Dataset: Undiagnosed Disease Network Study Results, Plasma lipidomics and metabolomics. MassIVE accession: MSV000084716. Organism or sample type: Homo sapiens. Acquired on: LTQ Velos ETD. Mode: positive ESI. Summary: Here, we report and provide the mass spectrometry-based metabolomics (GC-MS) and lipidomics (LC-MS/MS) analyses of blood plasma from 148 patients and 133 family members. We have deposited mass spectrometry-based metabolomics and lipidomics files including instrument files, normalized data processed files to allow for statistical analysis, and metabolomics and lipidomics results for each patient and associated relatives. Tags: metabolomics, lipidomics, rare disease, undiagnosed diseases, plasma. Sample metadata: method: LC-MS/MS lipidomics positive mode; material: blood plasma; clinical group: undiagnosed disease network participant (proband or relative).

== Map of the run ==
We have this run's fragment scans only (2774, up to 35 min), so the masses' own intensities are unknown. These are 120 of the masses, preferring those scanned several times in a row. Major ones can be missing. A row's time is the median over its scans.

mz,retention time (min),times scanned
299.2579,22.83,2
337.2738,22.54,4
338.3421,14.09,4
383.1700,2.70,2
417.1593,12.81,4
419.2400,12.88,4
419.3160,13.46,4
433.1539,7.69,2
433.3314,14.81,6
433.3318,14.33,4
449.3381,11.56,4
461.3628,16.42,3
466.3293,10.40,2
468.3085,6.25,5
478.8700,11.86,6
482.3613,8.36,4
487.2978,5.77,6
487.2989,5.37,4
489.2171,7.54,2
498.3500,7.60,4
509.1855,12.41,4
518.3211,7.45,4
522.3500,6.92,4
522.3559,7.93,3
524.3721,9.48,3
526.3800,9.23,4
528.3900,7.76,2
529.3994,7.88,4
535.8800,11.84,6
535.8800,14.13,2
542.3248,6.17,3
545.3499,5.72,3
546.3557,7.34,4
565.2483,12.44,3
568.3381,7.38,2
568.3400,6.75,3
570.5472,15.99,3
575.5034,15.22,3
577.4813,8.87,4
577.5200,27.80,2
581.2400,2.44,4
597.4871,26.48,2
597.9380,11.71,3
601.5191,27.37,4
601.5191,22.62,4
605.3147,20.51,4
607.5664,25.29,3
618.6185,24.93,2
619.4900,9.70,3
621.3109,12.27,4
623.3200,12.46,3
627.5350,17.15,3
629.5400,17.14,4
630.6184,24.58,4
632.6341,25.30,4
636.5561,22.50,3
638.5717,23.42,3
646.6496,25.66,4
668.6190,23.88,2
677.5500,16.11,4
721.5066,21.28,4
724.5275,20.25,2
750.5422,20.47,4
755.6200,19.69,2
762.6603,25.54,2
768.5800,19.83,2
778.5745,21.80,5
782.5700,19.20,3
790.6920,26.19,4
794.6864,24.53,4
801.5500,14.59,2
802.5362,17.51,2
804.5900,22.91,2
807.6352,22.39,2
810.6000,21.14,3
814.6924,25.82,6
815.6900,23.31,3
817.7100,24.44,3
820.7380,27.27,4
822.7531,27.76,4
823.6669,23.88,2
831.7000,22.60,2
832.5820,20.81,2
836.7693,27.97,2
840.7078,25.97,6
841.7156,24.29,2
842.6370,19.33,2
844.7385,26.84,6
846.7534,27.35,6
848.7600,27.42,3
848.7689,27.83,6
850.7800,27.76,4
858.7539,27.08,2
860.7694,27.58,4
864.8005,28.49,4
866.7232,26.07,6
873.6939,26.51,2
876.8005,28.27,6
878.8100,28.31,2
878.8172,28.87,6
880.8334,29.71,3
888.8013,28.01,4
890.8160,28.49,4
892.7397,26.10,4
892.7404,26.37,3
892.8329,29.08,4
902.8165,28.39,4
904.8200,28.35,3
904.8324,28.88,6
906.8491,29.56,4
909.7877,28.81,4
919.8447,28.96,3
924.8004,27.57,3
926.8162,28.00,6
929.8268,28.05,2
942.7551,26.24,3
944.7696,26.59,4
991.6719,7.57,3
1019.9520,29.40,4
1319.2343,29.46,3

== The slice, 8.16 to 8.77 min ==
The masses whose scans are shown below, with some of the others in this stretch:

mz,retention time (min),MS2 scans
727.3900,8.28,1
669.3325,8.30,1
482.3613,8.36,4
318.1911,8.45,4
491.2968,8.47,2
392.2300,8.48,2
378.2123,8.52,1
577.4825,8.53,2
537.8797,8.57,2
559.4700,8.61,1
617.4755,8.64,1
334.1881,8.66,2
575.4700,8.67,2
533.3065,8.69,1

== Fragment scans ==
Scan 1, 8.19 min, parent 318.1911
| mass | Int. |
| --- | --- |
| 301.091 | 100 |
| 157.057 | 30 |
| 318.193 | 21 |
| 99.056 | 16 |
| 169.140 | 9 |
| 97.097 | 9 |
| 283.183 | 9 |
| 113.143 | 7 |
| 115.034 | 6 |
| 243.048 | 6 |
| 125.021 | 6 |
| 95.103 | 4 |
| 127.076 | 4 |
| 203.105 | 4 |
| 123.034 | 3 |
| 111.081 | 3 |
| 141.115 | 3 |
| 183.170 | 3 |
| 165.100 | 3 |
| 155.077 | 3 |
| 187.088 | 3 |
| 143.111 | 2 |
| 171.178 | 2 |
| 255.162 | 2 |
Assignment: Ion formula C15H28NO6+; adduct and structure open. This scan alone may not settle the call. Much of the strong signal is not assigned to this ion.

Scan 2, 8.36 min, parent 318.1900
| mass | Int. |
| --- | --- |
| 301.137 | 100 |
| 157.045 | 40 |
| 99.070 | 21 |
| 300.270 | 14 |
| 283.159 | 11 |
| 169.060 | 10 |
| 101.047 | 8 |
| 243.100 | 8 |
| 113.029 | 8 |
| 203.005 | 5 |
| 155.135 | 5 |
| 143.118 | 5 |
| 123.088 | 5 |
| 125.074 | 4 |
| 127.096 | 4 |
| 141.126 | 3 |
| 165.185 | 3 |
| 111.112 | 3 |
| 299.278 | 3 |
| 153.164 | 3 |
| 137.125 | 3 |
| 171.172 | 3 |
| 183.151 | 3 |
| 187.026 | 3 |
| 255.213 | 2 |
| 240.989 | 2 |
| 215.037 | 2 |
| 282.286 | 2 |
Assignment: Ion formula probably C15H28NO6+. This scan alone may not settle the call. Much of the strong signal is not assigned to this ion.

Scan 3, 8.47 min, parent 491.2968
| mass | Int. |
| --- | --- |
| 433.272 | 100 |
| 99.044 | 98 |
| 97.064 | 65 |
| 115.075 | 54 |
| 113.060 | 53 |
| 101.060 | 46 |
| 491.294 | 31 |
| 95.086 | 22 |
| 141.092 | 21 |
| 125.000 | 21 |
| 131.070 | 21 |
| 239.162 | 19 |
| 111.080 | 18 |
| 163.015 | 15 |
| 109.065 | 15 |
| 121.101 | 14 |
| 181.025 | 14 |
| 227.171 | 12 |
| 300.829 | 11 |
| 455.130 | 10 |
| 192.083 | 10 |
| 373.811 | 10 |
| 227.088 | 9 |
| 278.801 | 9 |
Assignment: Fragments with one fitting formula: 141.092 C8H13O2+, 131.070 C6H11O3+, 121.101 C9H13+, 115.075 C6H11O2+, 109.065 C7H9O+, 101.060 C5H9O2+, 95.086 C7H11+. Formula: undetermined. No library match.

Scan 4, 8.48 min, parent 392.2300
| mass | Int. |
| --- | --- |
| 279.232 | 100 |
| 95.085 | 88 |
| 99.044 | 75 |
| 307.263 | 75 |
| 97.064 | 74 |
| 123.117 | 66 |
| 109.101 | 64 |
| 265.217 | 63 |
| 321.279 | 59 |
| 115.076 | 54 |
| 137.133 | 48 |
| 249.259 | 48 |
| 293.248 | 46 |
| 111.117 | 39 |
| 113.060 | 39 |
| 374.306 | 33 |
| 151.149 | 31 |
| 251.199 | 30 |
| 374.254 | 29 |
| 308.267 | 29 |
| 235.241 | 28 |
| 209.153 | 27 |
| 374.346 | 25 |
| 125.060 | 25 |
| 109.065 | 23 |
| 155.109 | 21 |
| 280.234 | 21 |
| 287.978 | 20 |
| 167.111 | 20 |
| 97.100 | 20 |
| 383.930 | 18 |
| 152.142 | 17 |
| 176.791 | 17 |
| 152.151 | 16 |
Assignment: Ion formula probably C18H34NO8+. This scan alone may not settle the call.
Peak formulas, by exact mass:
  265.217: C17H29O2+ loss of CH5NO6
  251.199: C16H27O2+ loss of C2H7NO6
  209.153: C13H21O2+ loss of C5H13NO6
  151.149: C11H19+
  137.133: C10H17+
  125.060: C7H9O2+
  123.117: C9H15+
  115.076: C6H11O2+
  113.060: C6H9O2+
  111.117: C8H15+
  109.101: C8H13+
  109.065: C7H9O+
  99.044: C5H7O2+
  97.100: C7H13+
  97.064: C6H9O+
  95.085: C7H11+

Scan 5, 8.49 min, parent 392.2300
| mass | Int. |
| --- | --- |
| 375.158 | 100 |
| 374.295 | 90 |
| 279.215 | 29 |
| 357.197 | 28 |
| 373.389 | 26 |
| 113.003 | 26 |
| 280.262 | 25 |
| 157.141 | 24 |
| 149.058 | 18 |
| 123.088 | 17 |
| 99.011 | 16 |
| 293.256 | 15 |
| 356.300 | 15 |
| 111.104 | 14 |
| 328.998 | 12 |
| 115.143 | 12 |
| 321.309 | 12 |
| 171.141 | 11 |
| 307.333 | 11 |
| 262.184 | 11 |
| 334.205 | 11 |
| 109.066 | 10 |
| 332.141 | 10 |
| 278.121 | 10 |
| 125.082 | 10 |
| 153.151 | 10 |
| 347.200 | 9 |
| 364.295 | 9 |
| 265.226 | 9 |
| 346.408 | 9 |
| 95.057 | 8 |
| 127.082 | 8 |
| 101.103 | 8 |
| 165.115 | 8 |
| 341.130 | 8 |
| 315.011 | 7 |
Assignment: Fragments with one fitting formula: 125.082 C5H9N4+. Formula: undetermined. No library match.

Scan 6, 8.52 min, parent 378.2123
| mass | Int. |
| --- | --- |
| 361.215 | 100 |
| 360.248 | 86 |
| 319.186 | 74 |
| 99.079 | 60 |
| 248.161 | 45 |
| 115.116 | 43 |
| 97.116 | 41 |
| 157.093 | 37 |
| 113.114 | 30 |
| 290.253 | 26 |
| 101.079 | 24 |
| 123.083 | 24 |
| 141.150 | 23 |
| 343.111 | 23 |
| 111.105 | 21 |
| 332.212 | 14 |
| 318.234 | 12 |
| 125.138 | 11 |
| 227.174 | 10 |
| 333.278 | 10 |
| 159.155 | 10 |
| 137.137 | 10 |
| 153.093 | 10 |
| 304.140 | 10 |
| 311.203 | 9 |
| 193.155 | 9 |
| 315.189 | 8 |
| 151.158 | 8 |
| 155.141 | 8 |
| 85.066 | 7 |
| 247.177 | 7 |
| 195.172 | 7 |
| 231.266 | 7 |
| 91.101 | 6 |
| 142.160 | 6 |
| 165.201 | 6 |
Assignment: Ion formula probably C17H32NO8+. This scan alone may not settle the call.

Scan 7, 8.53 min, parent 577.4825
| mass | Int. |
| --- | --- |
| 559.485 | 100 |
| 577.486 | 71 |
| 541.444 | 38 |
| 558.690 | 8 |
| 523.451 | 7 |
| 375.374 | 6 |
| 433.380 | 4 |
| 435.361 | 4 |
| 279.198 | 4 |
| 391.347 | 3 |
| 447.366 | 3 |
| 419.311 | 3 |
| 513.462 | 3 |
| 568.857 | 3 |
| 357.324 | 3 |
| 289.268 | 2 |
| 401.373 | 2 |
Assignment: Ion formula C36H65O5+; adduct and structure open. This scan alone may not settle the call. Much of the strong signal is not assigned to this ion.

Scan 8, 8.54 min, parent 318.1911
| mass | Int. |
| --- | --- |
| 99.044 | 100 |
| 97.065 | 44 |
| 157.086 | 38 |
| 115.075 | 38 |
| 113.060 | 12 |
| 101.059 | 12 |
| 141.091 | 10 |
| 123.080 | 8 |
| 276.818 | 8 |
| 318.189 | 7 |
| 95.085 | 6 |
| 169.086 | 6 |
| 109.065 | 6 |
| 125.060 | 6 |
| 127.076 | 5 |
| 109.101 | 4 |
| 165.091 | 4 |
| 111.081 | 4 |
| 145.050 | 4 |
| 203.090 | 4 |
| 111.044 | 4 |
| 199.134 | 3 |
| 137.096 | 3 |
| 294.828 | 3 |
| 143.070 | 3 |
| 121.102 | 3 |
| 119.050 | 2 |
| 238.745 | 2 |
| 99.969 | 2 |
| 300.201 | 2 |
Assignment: C15H28NO6+; most likely C15H24O6 as [M+NH4]+. No structure assigned.
Peak formulas, by exact mass:
  318.189: C15H28NO6+ (precursor)
  169.086: C9H13O3+ loss of C6H15NO3
  165.091: C10H13O2+
  157.086: C8H13O3+ loss of C7H15NO3
  141.091: C8H13O2+ loss of C7H15NO4
  127.076: C7H11O2+ loss of C8H17NO4
  125.060: C7H9O2+ loss of C8H19NO4
  123.080: C8H11O+ loss of C7H17NO5
  115.075: C6H11O2+
  113.060: C6H9O2+
  109.101: C8H13+
  109.065: C7H9O+
  101.059: C5H9O2+
  99.044: C5H7O2+
  97.065: C6H9O+
  95.085: C7H11+
Candidates for C15H24O6 [M+NH4]+, with the chance of each:
  CC=COC1C(C2COC(C)(C)O2)OC2OC(C)(C)OC21 (0.11)
  none of these (0.89)

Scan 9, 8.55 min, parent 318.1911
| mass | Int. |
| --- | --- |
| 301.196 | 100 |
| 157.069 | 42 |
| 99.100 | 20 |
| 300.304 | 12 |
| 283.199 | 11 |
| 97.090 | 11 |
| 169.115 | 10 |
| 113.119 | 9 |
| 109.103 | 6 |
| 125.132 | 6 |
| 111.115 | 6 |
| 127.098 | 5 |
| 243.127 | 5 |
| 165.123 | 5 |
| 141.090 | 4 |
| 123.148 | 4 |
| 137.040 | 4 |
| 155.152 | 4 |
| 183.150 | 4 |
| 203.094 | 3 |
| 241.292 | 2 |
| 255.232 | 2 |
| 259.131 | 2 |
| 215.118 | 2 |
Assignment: Ion formula C15H28NO6+; adduct and structure open. This scan alone may not settle the call. Much of the strong signal is not assigned to this ion.

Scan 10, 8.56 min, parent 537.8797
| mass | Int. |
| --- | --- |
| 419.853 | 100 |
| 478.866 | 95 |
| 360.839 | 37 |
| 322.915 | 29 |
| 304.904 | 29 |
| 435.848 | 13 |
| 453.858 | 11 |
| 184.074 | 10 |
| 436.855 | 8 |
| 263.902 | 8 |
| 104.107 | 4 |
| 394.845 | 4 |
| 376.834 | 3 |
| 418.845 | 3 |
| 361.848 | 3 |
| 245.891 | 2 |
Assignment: Likely inorganic or metal-containing ion.

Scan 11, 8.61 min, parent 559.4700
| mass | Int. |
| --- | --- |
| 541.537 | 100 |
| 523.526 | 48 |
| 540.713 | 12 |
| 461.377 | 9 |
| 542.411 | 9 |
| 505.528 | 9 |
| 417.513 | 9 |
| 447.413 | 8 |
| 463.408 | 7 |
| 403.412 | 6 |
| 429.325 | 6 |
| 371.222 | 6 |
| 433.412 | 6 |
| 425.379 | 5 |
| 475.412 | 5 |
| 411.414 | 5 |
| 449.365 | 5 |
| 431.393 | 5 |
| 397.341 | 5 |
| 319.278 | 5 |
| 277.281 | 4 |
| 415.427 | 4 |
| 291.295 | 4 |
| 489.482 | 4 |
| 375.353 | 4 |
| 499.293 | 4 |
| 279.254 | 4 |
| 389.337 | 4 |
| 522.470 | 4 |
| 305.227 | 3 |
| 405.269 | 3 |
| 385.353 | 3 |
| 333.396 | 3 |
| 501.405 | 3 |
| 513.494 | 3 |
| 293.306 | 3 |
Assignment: Ion formula probably C36H63O4+. This scan alone may not settle the call.

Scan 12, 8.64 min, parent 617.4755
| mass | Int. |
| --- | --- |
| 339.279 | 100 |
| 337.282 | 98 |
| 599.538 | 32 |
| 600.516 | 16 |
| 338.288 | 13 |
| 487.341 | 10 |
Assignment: Ion formula probably C36H66NaO6+. Another ion of the same compound would help confirm this.

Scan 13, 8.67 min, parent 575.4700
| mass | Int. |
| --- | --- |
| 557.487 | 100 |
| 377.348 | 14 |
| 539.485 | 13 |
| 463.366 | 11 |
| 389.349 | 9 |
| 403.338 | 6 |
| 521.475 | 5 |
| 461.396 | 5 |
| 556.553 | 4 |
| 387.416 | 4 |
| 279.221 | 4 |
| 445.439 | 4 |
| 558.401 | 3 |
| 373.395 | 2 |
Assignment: Ion formula C36H63O5+; adduct and structure open. This scan alone may not settle the call. Much of the strong signal is not assigned to this ion.

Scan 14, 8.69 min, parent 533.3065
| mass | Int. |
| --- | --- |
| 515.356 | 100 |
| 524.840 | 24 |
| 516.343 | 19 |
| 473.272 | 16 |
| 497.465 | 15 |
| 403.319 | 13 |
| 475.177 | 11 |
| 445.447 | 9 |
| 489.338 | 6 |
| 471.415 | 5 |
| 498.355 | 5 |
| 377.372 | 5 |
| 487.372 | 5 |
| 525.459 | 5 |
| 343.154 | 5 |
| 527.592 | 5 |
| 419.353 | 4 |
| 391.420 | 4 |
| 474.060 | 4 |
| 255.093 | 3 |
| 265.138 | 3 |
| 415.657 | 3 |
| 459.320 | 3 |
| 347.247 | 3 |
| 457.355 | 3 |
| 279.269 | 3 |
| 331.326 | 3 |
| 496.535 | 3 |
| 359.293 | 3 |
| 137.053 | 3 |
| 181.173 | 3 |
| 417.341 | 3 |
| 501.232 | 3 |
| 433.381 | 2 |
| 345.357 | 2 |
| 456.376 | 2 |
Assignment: Ion formula probably C28H46NaO8+. This scan alone may not settle the call.

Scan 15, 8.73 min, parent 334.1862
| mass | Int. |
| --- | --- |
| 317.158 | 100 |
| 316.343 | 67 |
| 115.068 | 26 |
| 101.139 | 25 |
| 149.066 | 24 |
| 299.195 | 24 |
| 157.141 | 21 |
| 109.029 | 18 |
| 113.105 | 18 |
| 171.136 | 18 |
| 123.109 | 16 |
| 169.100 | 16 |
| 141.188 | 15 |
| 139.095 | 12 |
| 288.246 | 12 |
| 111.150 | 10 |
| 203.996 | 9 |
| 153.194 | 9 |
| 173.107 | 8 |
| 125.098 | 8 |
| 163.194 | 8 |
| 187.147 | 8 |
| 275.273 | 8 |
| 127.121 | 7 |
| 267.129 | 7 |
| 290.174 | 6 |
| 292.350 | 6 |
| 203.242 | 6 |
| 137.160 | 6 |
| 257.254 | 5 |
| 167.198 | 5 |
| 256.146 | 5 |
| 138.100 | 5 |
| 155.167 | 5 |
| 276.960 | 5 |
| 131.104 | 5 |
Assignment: Fragments with one fitting formula: 173.107 C11H13N2+, 109.029 C6H5O2+. Formula: undetermined. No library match.

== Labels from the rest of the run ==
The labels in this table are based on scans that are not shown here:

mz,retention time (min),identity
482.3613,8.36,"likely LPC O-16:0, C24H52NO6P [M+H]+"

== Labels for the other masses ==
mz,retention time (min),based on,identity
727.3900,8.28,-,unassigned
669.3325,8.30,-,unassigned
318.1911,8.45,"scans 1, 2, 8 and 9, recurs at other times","probably C15H24O6 [M+NH4]+ (perhaps background, or a peak's tail)"
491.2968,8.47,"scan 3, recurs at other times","unassigned (perhaps background, or a peak's tail)"
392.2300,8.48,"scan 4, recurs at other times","tentatively C18H34NO8+ (perhaps background, or a peak's tail)"
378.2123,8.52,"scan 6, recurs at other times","tentatively C17H32NO8+ (perhaps background, or a peak's tail)"
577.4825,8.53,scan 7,probably C36H65O5+ (the spectrum may be mixed)
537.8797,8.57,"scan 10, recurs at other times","probably an inorganic or metal-containing ion (perhaps background, or a peak's tail)"
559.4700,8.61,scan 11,tentatively C36H63O4+
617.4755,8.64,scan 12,tentatively C36H66NaO6+
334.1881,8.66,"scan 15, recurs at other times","unassigned (perhaps background, or a peak's tail)"
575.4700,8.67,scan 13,probably C36H63O5+ (the spectrum may be mixed)
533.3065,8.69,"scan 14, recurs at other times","tentatively C28H46NaO8+ (perhaps background, or a peak's tail)"